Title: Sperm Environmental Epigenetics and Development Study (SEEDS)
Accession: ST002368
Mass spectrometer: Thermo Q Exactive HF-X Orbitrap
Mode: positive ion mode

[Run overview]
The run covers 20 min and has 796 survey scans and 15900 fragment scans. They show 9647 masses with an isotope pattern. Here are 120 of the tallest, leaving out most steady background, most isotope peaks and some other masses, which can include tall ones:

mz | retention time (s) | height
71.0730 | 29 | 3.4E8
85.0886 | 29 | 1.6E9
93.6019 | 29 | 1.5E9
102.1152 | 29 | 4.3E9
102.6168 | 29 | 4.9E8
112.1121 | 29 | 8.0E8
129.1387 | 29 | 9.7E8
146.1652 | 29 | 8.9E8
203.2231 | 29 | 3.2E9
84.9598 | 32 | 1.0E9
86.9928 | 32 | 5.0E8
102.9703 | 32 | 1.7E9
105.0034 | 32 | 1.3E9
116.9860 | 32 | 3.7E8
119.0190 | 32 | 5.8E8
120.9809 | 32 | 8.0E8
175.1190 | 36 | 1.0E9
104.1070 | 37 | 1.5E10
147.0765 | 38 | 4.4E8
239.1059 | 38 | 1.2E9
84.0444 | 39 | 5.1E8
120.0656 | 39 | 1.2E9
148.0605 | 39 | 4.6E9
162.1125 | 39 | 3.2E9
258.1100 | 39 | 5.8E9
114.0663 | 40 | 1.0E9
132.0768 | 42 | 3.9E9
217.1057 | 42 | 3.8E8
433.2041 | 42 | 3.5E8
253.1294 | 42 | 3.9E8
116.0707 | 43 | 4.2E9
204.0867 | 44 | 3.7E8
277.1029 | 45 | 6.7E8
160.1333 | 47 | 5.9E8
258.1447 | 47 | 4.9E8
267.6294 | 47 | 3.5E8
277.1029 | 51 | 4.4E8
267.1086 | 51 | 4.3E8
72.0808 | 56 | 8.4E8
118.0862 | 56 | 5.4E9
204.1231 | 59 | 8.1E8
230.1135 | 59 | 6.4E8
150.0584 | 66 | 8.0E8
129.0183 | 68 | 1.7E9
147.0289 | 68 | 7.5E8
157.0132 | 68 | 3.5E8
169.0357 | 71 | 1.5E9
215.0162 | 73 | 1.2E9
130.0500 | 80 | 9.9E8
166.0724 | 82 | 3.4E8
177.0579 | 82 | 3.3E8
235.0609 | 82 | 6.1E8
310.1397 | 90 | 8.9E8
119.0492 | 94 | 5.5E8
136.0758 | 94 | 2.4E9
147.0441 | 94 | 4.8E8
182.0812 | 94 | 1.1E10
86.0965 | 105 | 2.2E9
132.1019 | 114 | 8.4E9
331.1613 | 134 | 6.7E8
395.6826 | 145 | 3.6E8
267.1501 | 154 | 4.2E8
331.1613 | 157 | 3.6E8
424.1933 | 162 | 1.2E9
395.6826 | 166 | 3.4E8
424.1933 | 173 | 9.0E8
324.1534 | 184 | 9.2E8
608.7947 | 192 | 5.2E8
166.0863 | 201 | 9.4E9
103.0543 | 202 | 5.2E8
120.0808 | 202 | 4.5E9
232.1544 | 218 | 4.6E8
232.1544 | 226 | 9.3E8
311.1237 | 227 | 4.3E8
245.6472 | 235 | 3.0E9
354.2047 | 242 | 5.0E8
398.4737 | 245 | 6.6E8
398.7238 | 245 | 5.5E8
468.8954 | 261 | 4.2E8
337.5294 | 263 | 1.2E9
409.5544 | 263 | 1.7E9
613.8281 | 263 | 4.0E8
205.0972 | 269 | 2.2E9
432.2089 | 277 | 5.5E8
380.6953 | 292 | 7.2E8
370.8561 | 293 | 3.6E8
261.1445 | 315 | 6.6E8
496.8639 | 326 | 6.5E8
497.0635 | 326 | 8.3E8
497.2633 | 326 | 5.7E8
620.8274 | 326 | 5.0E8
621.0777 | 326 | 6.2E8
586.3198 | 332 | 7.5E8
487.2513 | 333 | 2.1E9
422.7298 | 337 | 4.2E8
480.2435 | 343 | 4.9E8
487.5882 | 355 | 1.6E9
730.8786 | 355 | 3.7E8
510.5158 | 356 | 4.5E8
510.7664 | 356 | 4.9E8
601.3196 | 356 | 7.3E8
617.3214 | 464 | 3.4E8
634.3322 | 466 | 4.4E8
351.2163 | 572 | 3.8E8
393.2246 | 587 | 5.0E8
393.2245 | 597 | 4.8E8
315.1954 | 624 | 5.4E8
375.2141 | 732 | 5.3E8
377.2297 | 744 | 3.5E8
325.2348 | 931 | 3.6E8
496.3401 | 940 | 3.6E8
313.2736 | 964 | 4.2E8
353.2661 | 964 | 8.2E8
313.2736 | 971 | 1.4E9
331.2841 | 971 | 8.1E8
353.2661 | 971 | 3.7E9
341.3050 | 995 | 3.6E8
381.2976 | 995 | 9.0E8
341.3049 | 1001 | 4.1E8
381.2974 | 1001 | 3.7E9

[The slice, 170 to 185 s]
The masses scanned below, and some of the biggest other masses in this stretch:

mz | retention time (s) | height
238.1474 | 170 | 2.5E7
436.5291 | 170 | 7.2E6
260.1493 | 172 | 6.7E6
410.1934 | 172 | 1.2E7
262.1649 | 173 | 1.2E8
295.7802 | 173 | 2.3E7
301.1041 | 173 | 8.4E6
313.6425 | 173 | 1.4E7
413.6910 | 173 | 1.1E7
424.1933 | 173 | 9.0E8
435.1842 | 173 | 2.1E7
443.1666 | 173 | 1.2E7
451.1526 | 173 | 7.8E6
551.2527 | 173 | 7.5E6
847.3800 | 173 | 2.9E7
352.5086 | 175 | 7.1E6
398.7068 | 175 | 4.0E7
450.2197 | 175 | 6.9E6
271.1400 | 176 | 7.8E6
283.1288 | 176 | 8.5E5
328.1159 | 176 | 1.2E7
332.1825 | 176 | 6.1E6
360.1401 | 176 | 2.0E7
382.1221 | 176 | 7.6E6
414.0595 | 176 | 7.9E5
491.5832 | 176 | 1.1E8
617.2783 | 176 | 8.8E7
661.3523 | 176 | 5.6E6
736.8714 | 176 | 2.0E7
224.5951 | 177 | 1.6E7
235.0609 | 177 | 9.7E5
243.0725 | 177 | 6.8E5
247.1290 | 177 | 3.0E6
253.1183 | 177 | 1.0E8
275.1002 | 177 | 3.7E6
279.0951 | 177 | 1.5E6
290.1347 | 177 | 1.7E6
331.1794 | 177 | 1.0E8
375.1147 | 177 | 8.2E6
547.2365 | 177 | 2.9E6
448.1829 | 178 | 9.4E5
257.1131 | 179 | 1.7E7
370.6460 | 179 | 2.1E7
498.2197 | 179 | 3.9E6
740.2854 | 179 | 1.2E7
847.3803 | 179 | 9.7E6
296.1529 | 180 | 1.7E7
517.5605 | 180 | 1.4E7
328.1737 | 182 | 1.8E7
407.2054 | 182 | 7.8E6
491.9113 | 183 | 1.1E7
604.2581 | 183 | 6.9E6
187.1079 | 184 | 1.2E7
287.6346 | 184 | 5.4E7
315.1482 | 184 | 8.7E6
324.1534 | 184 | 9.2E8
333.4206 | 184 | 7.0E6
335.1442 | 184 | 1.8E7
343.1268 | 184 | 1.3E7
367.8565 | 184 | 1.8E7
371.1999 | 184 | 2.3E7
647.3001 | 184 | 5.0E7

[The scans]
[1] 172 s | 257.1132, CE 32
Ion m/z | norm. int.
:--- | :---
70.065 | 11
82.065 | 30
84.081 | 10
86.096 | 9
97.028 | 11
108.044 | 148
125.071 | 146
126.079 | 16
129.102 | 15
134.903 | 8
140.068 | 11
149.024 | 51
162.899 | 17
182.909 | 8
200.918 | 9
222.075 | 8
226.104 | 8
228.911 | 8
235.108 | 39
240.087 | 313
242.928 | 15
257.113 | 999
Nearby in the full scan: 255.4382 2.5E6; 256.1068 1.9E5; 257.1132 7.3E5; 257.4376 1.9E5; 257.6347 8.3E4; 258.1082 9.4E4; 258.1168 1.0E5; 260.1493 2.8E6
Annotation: The ion is C11H17N2O5+.
Peak assignments:
  82.065 C5H8N+
  108.044 C6H6NO+
  125.071 C6H9N2O+
  129.102 C6H13N2O+
  149.024 C8H5O3+
  240.087 C11H14NO5+ (NH3 lost)
  257.113 precursor

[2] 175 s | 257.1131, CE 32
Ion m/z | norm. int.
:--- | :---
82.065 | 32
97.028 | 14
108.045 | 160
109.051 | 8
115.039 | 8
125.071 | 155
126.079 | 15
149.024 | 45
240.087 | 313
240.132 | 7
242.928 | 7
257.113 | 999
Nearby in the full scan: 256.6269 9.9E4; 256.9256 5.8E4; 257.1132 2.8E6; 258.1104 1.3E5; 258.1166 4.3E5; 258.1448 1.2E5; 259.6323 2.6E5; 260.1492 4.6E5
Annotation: The ion is C11H17N2O5+.
Peak assignments:
  82.065 C5H8N+
  97.028 C5H5O2+
  108.045 C6H6NO+
  125.071 C6H9N2O+
  149.024 C8H5O3+
  240.087 C11H14NO5+ (NH3 lost)
  257.113 precursor

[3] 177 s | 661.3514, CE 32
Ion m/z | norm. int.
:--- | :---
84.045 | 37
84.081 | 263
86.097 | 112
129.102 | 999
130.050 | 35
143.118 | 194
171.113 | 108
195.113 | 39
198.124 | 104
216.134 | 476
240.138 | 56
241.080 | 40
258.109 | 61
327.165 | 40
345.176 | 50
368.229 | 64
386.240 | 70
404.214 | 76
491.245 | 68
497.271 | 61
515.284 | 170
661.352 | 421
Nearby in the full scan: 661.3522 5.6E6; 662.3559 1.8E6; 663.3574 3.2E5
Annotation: Ion C27H49N8O11+, likely [M+H]+ of C27H48N8O11; structure open. Likely class: Carboxylic acids and derivatives.
Peak assignments:
  84.081 C5H10N+
  86.097 C5H12N+
  129.102 C6H13N2O+
  143.118 C7H15N2O+
  171.113 C8H15N2O2+
  198.124 C9H16N3O2+
  216.134 C9H18N3O3+
  240.138 C16H18NO+
  258.109 C10H16N3O5+
  491.245 C19H35N6O9+
  661.352 precursor

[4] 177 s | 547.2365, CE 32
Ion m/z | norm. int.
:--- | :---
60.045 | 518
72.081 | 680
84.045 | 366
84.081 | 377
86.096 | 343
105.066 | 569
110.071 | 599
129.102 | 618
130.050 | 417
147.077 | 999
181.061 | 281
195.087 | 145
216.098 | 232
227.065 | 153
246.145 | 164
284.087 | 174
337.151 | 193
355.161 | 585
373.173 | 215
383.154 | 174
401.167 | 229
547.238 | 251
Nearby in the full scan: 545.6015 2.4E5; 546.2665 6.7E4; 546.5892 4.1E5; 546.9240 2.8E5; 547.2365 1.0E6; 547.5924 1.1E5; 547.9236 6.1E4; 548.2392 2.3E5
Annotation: Ion C21H35N6O11+, likely [M+H]+ of C21H34N6O11; structure open. This scan alone may not settle the call.
Peak assignments:
  60.045 C2H6NO+
  72.081 C4H10N+
  84.045 C4H6NO+
  84.081 C5H10N+
  86.096 C5H12N+
  105.066 C3H9N2O2+
  110.071 C5H8N3+
  129.102 C6H13N2O+
  130.050 C5H8NO3+
  147.077 C5H11N2O3+
  181.061 C8H9N2O3+
  216.098 C8H14N3O4+
  227.065 C7H9N5O4+•
  246.145 C10H20N3O4+
  284.087 C9H12N6O5+•
  373.173 C15H25N4O7+
  383.154 C15H27O11+
  401.167 C16H25N4O8+
  547.238 precursor
Structure candidates for C21H34N6O11 [M+H]+, most likely first:
  CC(C)C(NC(=O)CNC(=O)C(CC(=O)O)NC(=O)C(N)CCC(=O)O)C(=O)NC(CCC(N)=O)C(=O)O (in silico) 0.11
  none of these 0.89

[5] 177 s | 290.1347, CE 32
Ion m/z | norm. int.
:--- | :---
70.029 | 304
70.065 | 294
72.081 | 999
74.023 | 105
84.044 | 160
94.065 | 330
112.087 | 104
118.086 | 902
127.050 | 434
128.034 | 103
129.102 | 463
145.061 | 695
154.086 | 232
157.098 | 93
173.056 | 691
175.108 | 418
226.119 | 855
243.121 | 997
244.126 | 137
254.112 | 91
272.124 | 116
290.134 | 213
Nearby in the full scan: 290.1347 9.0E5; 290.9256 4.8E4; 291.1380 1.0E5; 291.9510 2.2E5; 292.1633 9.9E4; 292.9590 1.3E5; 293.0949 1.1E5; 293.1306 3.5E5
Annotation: Ion C11H20N3O6+, likely [M+H]+ of C11H19N3O6; structure open.
Peak assignments:
  70.029 C3H4NO+
  70.065 C4H8N+
  72.081 C4H10N+
  74.023 C2H4NO2+
  84.044 C4H6NO+
  94.065 C6H8N+
  112.087 C5H10N3+
  118.086 C5H12NO2+
  127.050 C5H7N2O2+
  128.034 C5H6NO3+
  129.102 C6H13N2O+
  145.061 C5H9N2O3+
  154.086 C8H12NO2+
  173.056 C6H9N2O4+
  175.108 C7H15N2O3+
  226.119 C10H16N3O3+ (CH2O2 + H2O lost)
  243.121 C10H17N3O4+•
  272.124 C11H18N3O5+ (H2O lost)
  290.134 precursor
Structure candidates for C11H19N3O6 [M+H]+, most likely first:
  Asp-Gly-Val, CC(C)C(NC(=O)CNC(=O)C(N)CC(=O)O)C(=O)O 0.14
  CC(C)C(NC(=O)CNC(=O)CC(N)C(=O)O)C(=O)O (in silico) 0.04
  none of these 0.82

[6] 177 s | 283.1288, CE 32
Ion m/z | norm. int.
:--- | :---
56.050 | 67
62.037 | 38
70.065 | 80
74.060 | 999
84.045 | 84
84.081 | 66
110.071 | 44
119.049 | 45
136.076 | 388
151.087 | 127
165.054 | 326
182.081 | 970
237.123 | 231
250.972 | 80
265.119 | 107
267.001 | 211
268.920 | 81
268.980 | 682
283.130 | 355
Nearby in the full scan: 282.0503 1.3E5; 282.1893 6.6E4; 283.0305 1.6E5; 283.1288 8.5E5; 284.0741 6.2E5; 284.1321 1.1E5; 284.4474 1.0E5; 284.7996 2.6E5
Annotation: [M+H]+ of C13H18N2O5; a weak lead is Thr-Tyr, CC(O)C(N)C(=O)NC(Cc1ccc(O)cc1)C(=O)O or something close to it. Likely class: Carboxylic acids and derivatives.
Peak assignments:
  56.050 C3H6N+
  70.065 C4H8N+
  74.060 C3H8NO+
  84.045 C4H6NO+
  84.081 C5H10N+
  119.049 C8H7O+
  136.076 C8H10NO+
  151.087 C8H11N2O+
  165.054 C9H9O3+
  182.081 C9H12NO3+
  237.123 C12H17N2O3+ (CH2O2 lost)
  265.119 C13H17N2O4+ (H2O lost)
  283.130 precursor

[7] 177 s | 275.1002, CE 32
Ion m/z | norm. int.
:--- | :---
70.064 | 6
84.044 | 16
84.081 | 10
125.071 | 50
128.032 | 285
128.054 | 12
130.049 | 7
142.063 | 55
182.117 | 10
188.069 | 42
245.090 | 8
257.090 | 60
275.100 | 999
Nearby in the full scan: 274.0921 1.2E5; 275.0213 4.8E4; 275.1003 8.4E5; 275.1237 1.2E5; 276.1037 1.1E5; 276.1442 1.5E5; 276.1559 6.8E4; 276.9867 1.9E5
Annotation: [M+Na]+ of C12H16N2O4; a weak lead is H-Phe-Ser-OH, NC(Cc1ccccc1)C(=O)NC(CO)C(=O)O or something close to it. Likely class: Carboxylic acids and derivatives.
Peak assignments:
  84.044 C4H6NO+
  125.071 C6H9N2O+
  128.032 C3H7NNaO3+
  142.063 C8H9NNa+
  188.069 C9H11NNaO2+ (C3H5NO2 lost)
  257.090 C12H14N2NaO3+ (H2O lost)
  275.100 precursor

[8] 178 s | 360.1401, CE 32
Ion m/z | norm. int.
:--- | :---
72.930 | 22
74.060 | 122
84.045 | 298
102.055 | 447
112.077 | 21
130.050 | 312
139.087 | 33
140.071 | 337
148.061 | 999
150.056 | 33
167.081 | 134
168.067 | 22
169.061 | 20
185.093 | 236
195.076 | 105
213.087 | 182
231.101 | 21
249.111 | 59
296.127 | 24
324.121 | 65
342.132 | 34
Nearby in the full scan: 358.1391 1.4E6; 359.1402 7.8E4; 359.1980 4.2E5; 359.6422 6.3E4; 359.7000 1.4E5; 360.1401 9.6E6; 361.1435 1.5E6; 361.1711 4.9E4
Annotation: Ion C14H22N3O8+, likely [M+H]+ of C14H21N3O8; structure open.
Peak assignments:
  74.060 C3H8NO+
  84.045 C4H6NO+
  102.055 C4H8NO2+
  130.050 C5H8NO3+
  140.071 C7H10NO2+
  148.061 C5H10NO4+
  167.081 C8H11N2O2+
  185.093 C8H13N2O3+
  195.076 C9H11N2O3+
  213.087 C9H13N2O4+
Structure candidates, most likely first:
  CC(O)C(NC(=O)C1CCC(=O)N1)C(=O)NC(CCC(=O)O)C(=O)O as [M+H]+ (in silico) 0.16
  Glu-Thr-Glu, CC(O)C(NC(=O)C(N)CCC(=O)O)C(=O)NC(CCC(=O)O)C(=O)O as [M+H-H2O]+ 0.06
  none of these 0.78

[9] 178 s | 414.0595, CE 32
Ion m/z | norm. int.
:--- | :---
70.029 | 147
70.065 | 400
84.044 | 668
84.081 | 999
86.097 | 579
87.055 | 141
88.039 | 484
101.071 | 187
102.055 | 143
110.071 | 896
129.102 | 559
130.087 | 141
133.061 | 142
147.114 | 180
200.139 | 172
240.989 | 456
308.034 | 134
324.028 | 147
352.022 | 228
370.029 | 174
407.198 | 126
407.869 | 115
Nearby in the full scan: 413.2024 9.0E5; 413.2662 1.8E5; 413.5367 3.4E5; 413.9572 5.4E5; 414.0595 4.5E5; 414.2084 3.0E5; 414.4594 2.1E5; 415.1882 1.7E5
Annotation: Candidate ion formulas, none certain: C15H16N3O9S+, score 0.09. Fragments with one fitting formula: 147.114 C6H15N2O2+, 130.087 C6H12NO2+, 129.102 C6H13N2O+, 110.071 C5H8N3+, 102.055 C4H8NO2+, 101.071 C4H9N2O+, 88.039 C3H6NO2+, 87.055 C3H7N2O+, 86.097 C5H12N+, 84.081 C5H10N+, 84.044 C4H6NO+, 70.065 C4H8N+, 70.029 C3H4NO+. The spectrum may be mixed.

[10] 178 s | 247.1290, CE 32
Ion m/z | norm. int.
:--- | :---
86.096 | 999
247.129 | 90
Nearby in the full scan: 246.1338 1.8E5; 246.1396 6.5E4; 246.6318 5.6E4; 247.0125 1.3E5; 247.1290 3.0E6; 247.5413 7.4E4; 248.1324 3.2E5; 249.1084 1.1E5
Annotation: Tentative composition C10H19N2O5+. Likely class: Carboxylic acids and derivatives.
Peak assignments:
  86.096 C5H12N+
  247.129 precursor
Structure candidates for C10H18N2O5 [M+H]+, most likely first:
  Ile-Asp, CCC(C)C(N)C(=O)NC(CC(=O)O)C(=O)O 0.35
  Leu-Asp, CC(C)CC(N)C(=O)NC(CC(=O)O)C(=O)O 0.15
  none of these 0.50

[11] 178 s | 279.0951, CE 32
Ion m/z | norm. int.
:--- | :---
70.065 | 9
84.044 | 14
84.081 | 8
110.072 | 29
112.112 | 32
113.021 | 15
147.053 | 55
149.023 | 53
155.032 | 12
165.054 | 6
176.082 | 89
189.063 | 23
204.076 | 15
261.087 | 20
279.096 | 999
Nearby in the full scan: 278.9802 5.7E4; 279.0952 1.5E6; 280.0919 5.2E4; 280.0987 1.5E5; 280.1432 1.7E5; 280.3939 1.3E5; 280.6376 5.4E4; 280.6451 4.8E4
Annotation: Ion C11H16N2NaO5+, likely [M+Na]+ of C11H16N2O5; structure open.
Peak assignments:
  70.065 C4H8N+
  84.044 C4H6NO+
  84.081 C5H10N+
  112.112 C7H14N+
  113.021 C3H6NaO3+
  147.053 C6H8N2NaO+
  149.023 C8H5O3+
  155.032 C5H8NaO4+
  165.054 C9H9O3+
  189.063 C8H10N2NaO2+ (C3H6O3 lost)
  204.076 C10H13NaO3+•
  279.096 precursor
Structure candidates for C11H16N2O5 [M+Na]+, most likely first:
  1-(beta-Ribofuranosyl)-1,4-dihydronicotinamide, NC(=O)C1=CN(C2OC(CO)C(O)C2O)C=CC1 0.34
  O=C(NC1OC(CO)C(O)C1O)C1C=NC=CC1 0.16
  NC(=O)C1(C2OC(CO)C(O)C2O)C=CC=CN1 0.12
  none of these 0.38

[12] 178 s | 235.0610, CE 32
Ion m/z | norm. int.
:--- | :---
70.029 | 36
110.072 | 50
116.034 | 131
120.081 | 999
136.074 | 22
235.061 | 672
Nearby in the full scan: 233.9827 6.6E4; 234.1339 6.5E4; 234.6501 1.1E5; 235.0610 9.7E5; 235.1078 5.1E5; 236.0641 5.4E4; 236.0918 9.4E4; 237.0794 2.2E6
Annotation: Candidate ion formulas, none certain: C10H13ClN2NaO+, score 0.21. Fragments with one fitting formula: 116.034 C4H6NO3+, 110.072 C5H8N3+.

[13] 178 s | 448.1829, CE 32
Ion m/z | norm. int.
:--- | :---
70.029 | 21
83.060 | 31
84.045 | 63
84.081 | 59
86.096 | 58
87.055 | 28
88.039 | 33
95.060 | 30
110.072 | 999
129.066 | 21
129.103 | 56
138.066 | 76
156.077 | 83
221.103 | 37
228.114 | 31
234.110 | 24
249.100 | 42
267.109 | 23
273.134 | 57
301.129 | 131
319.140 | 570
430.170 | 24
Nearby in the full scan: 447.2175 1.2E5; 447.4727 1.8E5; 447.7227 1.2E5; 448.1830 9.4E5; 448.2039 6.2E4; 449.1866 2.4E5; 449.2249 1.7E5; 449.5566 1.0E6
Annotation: Ion C20H26N5O7+, likely [M+H]+ of C20H25N5O7; structure open.
Peak assignments:
  84.045 C4H6NO+
  84.081 C5H10N+
  86.096 C5H12N+
  110.072 C5H8N3+
  129.103 C6H13N2O+
  138.066 C6H8N3O+
  156.077 C6H10N3O2+
  319.140 C15H19N4O4+
Structure candidates for C20H25N5O7 [M+H]+, most likely first:
  NC(CCC(=O)NC(Cc1cnc[nH]1)C(=O)NC(Cc1ccc(O)cc1)C(=O)O)C(=O)O (in silico) 0.11
  NC(CCC(=O)O)C(=O)NC(Cc1cnc[nH]1)C(=O)NC(Cc1ccc(O)cc1)C(=O)O 0.05
  NC(Cc1cnc[nH]1)C(=O)NC(CCC(=O)O)C(=O)NC(Cc1ccc(O)cc1)C(=O)O 0.05
  NC(CCC(=O)O)C(=O)NC(Cc1ccc(O)cc1)C(=O)NC(Cc1cnc[nH]1)C(=O)O 0.04
  none of these 0.75

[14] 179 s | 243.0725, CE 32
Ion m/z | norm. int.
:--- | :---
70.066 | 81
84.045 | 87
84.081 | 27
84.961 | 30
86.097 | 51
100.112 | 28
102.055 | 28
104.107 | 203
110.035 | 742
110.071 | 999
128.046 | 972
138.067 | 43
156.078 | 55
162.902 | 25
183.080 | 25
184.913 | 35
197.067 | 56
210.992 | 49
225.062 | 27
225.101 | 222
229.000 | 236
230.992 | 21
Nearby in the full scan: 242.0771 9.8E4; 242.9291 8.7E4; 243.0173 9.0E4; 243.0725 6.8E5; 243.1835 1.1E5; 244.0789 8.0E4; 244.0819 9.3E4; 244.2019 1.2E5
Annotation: Ion C8H11N4O5+, likely [M+H]+ of C8H10N4O5; structure open. Likely class: Carboxylic acids and derivatives.
Peak assignments:
  70.066 C4H8N+
  84.045 C4H6NO+
  110.035 C4H4N3O+
  110.071 C5H8N3+
  128.046 C4H6N3O2+
  197.067 C7H9N4O3+ (CH2O2 lost)
Structure candidates for C8H10N4O5 [M+H]+, most likely first:
  2-[(5-amino-1H-pyrazole-4-carbonyl)amino]butanedioic acid, Nc1[nH]ncc1C(=O)NC(CC(=O)O)C(=O)O 0.18
  Nc1cc(C(=O)NC(CC(=O)O)C(=O)O)[nH]n1 (in silico) 0.08
  Nc1nc[nH]c1C(=O)NC(CC(=O)O)C(=O)O (in silico) 0.03
  none of these 0.71

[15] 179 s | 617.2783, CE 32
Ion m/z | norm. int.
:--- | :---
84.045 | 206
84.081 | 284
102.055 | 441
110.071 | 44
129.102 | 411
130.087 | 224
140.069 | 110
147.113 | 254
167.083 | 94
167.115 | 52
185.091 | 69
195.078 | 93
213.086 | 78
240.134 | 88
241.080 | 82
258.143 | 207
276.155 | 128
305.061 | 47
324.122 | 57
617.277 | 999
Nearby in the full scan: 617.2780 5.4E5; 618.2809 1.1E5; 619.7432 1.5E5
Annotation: The ion is C25H41N6O12+.
Peak assignments:
  84.045 C4H6NO+
  84.081 C5H10N+
  102.055 C4H8NO2+
  110.071 C5H8N3+
  129.102 C6H13N2O+
  130.087 C6H12NO2+
  140.069 C5H8N4O+•
  147.113 C6H15N2O2+
  167.115 C4H15N4O3+
  185.091 C6H11N5O2+•
  213.086 C7H11N5O3+•
  240.134 C11H18N3O3+
  258.143 C9H18N6O3+•
  276.155 C11H22N3O5+
  617.277 precursor

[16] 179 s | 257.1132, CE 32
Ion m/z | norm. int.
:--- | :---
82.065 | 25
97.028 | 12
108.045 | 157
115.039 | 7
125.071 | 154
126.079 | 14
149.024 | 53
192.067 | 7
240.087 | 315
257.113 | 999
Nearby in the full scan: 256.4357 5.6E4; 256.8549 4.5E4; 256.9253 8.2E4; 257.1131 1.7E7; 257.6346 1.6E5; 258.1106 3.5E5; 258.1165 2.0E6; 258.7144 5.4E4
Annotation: Comes out with scan 11, and the two masses fit one molecule, C11H16N2O5, as [M+Na]+ there and [M+H]+ here. Tentatively 1-(beta-Ribofuranosyl)-1,4-dihydronicotinamide, NC(=O)C1=CN(C2OC(CO)C(O)C2O)C=CC1 (C11H16N2O5, [M+H]+).
Peak assignments:
  82.065 C5H8N+
  108.045 C6H6NO+
  125.071 C6H9N2O+
  149.024 C8H5O3+
  240.087 C11H14NO5+ (NH3 lost)
  257.113 precursor
Structure candidates for C11H16N2O5 [M+H]+, most likely first:
  1-(beta-Ribofuranosyl)-1,4-dihydronicotinamide, NC(=O)C1=CN(C2OC(CO)C(O)C2O)C=CC1 0.59
  NC(=O)C1=CN(C2(O)COC(CO)C2O)C=CC1 0.03
  none of these 0.38

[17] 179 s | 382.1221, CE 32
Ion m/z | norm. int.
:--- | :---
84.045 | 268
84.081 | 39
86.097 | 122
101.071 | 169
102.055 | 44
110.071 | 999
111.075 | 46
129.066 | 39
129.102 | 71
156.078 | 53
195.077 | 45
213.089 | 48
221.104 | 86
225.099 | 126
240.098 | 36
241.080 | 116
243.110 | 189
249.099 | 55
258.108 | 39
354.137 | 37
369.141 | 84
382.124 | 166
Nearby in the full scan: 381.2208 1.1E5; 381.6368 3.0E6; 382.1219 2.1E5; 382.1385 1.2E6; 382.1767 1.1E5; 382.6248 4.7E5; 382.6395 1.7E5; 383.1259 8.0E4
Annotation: Comes out with scan 8, and the two masses fit one molecule, C14H21N3O8, as [M+H]+ there and [M+Na]+ here. Without that clue: Fragments with one fitting formula: 129.102 C6H13N2O+, 110.071 C5H8N3+, 101.071 C4H9N2O+, 86.097 C5H12N+, 84.045 C4H6NO+. The spectrum may be mixed.

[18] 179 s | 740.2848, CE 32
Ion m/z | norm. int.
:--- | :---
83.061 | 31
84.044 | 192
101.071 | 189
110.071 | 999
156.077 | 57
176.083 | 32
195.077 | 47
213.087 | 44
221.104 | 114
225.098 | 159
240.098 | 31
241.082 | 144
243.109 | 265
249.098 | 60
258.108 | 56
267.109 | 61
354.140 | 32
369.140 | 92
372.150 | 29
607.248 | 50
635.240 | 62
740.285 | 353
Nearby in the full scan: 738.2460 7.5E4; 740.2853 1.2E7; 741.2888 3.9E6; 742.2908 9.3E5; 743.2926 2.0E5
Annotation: Ion C29H42N9O14+, likely [M+H]+ of C29H41N9O14; structure open. Likely class: Polypeptides.
Peak assignments:
  84.044 C4H6NO+
  101.071 C4H9N2O+
  110.071 C5H8N3+
  156.077 C6H10N3O2+
  195.077 C9H11N2O3+
  213.087 C9H13N2O4+
  221.104 C10H13N4O2+
  225.098 C9H13N4O3+
  241.082 C10H13N2O5+
  243.109 C9H15N4O4+
  249.098 C11H13N4O3+
  258.108 C10H16N3O5+
  740.285 precursor
Structure candidates for C29H41N9O14 [M+H]+, most likely first:
  NC(=O)CCC(NC(=O)C(CCC(=O)O)NC(=O)C1CCC(=O)N1)C(=O)NC(CCC(=O)O)C(=O)NC(Cc1cnc[nH]1)C(=O)NC(CO)C(=O)O (in silico) 0.15
  none of these 0.85

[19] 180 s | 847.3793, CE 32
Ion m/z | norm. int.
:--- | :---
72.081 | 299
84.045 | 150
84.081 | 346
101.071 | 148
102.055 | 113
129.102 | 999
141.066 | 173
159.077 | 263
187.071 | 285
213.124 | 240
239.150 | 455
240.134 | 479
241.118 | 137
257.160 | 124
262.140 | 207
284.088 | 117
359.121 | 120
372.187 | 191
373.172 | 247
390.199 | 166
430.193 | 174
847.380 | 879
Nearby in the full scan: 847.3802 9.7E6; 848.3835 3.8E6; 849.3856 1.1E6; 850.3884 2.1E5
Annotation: Ion C33H55N10O16+, likely [M+H]+ of C33H54N10O16; structure open. Likely class: Carboxylic acids and derivatives.
Peak assignments:
  72.081 C4H10N+
  84.045 C4H6NO+
  84.081 C5H10N+
  101.071 C4H9N2O+
  102.055 C4H8NO2+
  129.102 C6H13N2O+
  141.066 C6H9N2O2+
  159.077 C6H11N2O3+
  187.071 C7H11N2O4+
  213.124 C10H17N2O3+
  239.150 C11H19N4O2+
  240.134 C11H18N3O3+
  241.118 C11H17N2O4+
  257.160 C11H21N4O3+
  262.140 C10H20N3O5+
  284.088 C11H14N3O6+
  359.121 C14H15N8O4+
  847.380 precursor

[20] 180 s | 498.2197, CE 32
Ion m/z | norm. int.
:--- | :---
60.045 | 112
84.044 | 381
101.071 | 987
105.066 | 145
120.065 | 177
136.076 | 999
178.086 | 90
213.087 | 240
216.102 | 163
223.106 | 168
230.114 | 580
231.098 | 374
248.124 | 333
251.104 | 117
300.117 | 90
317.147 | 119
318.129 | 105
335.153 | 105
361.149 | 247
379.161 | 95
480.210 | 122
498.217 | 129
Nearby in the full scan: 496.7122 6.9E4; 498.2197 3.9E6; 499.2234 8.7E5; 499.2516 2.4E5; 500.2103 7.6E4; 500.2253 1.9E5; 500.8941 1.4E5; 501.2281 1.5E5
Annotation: Ion C21H32N5O9+, likely [M+H]+ of C21H31N5O9; structure open. Likely class: Polypeptides.
Peak assignments:
  60.045 C2H6NO+
  84.044 C4H6NO+
  101.071 C4H9N2O+
  105.066 C3H9N2O2+
  120.065 C4H10NO3+
  136.076 C8H10NO+
  178.086 C10H12NO2+
  213.087 C9H13N2O4+
  216.102 C13H14NO2+
  223.106 C9H13N5O2+•
  230.114 C9H16N3O4+
  231.098 C9H15N2O5+
  248.124 C9H18N3O5+
  251.104 C12H15N2O4+
  317.147 C12H21N4O6+
  318.129 C12H20N3O7+
  361.149 C16H25O9+
  379.161 C17H23N4O6+
  480.210 C21H30N5O8+ (H2O lost)
  498.217 precursor
Structure candidates for C21H31N5O9 [M+H]+, most likely first:
  CC(O)C(NC(=O)C(CCC(N)=O)NC(=O)C(CO)NC(=O)C(N)Cc1ccc(O)cc1)C(=O)O (in silico) 0.18
  none of these 0.82

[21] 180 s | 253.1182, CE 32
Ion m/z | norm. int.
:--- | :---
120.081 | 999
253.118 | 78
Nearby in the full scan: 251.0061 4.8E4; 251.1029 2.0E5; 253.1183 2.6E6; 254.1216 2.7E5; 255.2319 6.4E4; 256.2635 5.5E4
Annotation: Comes out with scan 7, and the two masses fit one molecule, C12H16N2O4, as [M+Na]+ there and [M+H]+ here. [M+H]+ of C12H16N2O4; probably H-Phe-Ser-OH, NC(Cc1ccccc1)C(=O)NC(CO)C(=O)O or a near isomer. Likely class: Carboxylic acids and derivatives.
Peak assignments:
  120.081 C8H10N+
  253.118 precursor

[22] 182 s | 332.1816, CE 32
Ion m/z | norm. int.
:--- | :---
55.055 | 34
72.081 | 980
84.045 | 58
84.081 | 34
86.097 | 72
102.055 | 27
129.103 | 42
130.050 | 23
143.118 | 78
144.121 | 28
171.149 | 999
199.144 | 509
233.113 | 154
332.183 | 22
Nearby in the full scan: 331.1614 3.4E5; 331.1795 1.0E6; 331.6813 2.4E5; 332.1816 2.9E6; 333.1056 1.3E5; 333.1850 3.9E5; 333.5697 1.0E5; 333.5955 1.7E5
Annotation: Ion C14H26N3O6+, likely [M+H]+ of C14H25N3O6; structure open. Likely class: Polypeptides.
Peak assignments:
  72.081 C4H10N+
  84.045 C4H6NO+
  86.097 C5H12N+
  129.103 C6H13N2O+
  143.118 C7H15N2O+
  171.149 C9H19N2O+
  199.144 C10H19N2O2+
  233.113 C9H17N2O5+ (C5H9NO lost)
  332.183 precursor
Structure candidates for C14H25N3O6 [M+H]+, most likely first:
  Val-Val-Asp, CC(C)C(N)C(=O)NC(C(=O)NC(CC(=O)O)C(=O)O)C(C)C 0.48
  none of these 0.52

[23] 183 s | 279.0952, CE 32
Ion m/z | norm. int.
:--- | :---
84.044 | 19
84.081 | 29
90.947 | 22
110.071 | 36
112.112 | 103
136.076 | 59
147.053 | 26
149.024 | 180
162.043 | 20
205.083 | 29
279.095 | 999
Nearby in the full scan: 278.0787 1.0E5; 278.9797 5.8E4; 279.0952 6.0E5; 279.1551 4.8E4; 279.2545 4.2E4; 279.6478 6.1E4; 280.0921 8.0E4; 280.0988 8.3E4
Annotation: Appears at about the same time as scan 16, and the two masses fit one molecule, C11H16N2O5, as [M+H]+ there and [M+Na]+ here. That would make the ion C11H16N2NaO5+.
Peak assignments:
  84.044 C4H6NO+
  84.081 C5H10N+
  112.112 C7H14N+
  136.076 C8H10NO+
  147.053 C6H8N2NaO+
  149.024 C8H5O3+
  162.043 C8H6N2O2+•
  205.083 C10H14NaO3+ (CH2N2O2 lost)
  279.095 precursor
Structure candidates for C11H16N2O5 [M+Na]+, most likely first:
  1-(beta-Ribofuranosyl)-1,4-dihydronicotinamide, NC(=O)C1=CN(C2OC(CO)C(O)C2O)C=CC1 0.41
  O=C(NC1OC(CO)C(O)C1O)C1C=CC=NC1 0.11
  C=C1NC(=O)C(C)=CN1C1OC(CO)C(O)C1O 0.08
  C=C1NC(=O)N(C)C=C1C1OC(CO)C(O)C1O 0.03
  none of these 0.37

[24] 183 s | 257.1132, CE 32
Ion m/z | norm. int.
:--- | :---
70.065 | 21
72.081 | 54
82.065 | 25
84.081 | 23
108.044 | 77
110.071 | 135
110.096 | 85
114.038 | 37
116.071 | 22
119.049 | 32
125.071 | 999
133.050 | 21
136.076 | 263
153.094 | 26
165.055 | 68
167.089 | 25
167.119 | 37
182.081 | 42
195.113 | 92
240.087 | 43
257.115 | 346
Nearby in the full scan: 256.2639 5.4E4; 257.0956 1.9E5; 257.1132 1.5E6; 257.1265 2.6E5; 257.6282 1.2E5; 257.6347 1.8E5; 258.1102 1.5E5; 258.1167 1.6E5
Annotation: Appears at about the same time as scan 11, and the two masses fit one molecule, C11H16N2O5, as [M+Na]+ there and [M+H]+ here. That would make the ion C11H17N2O5+.
Peak assignments:
  72.081 C4H10N+
  108.044 C6H6NO+
  110.096 C7H12N+
  125.071 C6H9N2O+
  136.076 C8H10NO+
  165.055 C9H9O3+ (C2H8N2O2 lost)
  182.081 C9H12NO3+ (C2H5NO2 lost)
  195.113 C10H15N2O2+ (CH2O3 lost)
  240.087 C11H14NO5+ (NH3 lost)
  257.115 precursor
Structure candidates for C11H16N2O5 [M+H]+, most likely first:
  1-(beta-Ribofuranosyl)-1,4-dihydronicotinamide, NC(=O)C1=CN(C2OC(CO)C(O)C2O)C=CC1 0.47
  O=C(NC1OC(CO)C(O)C1O)C1C=NC=CC1 0.07
  NC(=O)C1=CN(C2(O)COC(CO)C2O)C=CC1 0.04
  NC(=O)C1(C2OC(CO)C(O)C2O)C=CC=NC1 0.03
  none of these 0.39

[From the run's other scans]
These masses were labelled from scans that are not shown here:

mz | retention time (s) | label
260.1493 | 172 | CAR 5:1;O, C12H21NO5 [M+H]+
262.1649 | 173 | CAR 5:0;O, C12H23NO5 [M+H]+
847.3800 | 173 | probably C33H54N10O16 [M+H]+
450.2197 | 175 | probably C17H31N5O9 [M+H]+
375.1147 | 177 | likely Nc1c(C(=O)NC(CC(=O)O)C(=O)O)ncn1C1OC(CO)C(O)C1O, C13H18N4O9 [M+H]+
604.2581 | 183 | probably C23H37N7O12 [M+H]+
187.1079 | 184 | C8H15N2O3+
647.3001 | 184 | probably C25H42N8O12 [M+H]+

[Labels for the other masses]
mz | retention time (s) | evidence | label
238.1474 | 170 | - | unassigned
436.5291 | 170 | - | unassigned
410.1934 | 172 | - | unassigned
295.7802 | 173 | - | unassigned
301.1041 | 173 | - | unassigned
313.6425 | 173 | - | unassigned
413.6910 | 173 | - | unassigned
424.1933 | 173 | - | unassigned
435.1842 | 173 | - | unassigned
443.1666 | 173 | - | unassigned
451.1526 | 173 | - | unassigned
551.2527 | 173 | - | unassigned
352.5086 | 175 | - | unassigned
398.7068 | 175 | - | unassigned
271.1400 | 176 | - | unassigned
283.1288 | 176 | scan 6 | tentatively Thr-Tyr or an isomer, C13H18N2O5 [M+H]+
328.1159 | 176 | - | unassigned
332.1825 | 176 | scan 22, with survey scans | probably an isotope peak of 331.1794, and not the ion that its scan alone suggests
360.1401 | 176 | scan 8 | probably C14H21N3O8 [M+H]+
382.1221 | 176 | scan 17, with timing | probably [M+Na]+ of the molecule that gives 360.1401 (C14H21N3O8)
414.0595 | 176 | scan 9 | unassigned
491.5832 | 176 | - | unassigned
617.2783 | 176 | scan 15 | C25H41N6O12+
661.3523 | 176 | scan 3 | probably C27H48N8O11 [M+H]+
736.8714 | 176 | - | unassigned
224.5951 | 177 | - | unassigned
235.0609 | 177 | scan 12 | unassigned
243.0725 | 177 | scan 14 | probably C8H10N4O5 [M+H]+
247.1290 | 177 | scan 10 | tentatively C10H19N2O5+
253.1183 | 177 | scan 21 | likely H-Phe-Ser-OH or an isomer, C12H16N2O4 [M+H]+
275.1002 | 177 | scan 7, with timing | probably [M+Na]+ of the molecule that gives 253.1183 (likely H-Phe-Ser-OH or an isomer)
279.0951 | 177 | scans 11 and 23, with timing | probably [M+Na]+ of the molecule that gives 257.1131 (C11H16N2O5)
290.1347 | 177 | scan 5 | probably C11H19N3O6 [M+H]+
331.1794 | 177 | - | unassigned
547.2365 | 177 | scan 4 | probably C21H34N6O11 [M+H]+
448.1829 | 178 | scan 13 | probably C20H25N5O7 [M+H]+
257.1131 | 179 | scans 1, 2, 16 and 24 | tentatively 1-(beta-Ribofuranosyl)-1,4-dihydronicotinamide, C11H16N2O5 [M+H]+
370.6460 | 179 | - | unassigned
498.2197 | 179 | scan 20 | probably C21H31N5O9 [M+H]+
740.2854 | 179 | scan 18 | probably C29H41N9O14 [M+H]+
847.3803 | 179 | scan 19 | probably C33H54N10O16 [M+H]+
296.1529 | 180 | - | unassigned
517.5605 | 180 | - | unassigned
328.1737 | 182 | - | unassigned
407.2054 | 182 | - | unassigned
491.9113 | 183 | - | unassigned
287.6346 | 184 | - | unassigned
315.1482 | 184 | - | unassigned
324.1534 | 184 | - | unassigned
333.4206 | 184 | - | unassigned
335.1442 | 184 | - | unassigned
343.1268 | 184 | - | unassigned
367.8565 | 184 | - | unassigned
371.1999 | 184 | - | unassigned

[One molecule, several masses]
- At 176 s, 2 masses probably come from one molecule, C14H21N3O8: 360.1401 [M+H]+ and 382.1221 [M+Na]+.
- At 177 s, 2 masses probably come from one molecule, likely H-Phe-Ser-OH or an isomer (C12H16N2O4): 253.1183 [M+H]+ and 275.1002 [M+Na]+.
- At 179 s, 2 masses probably come from one molecule, tentatively 1-(beta-Ribofuranosyl)-1,4-dihydronicotinamide (C11H16N2O5): 257.1131 [M+H]+ and 279.0951 [M+Na]+.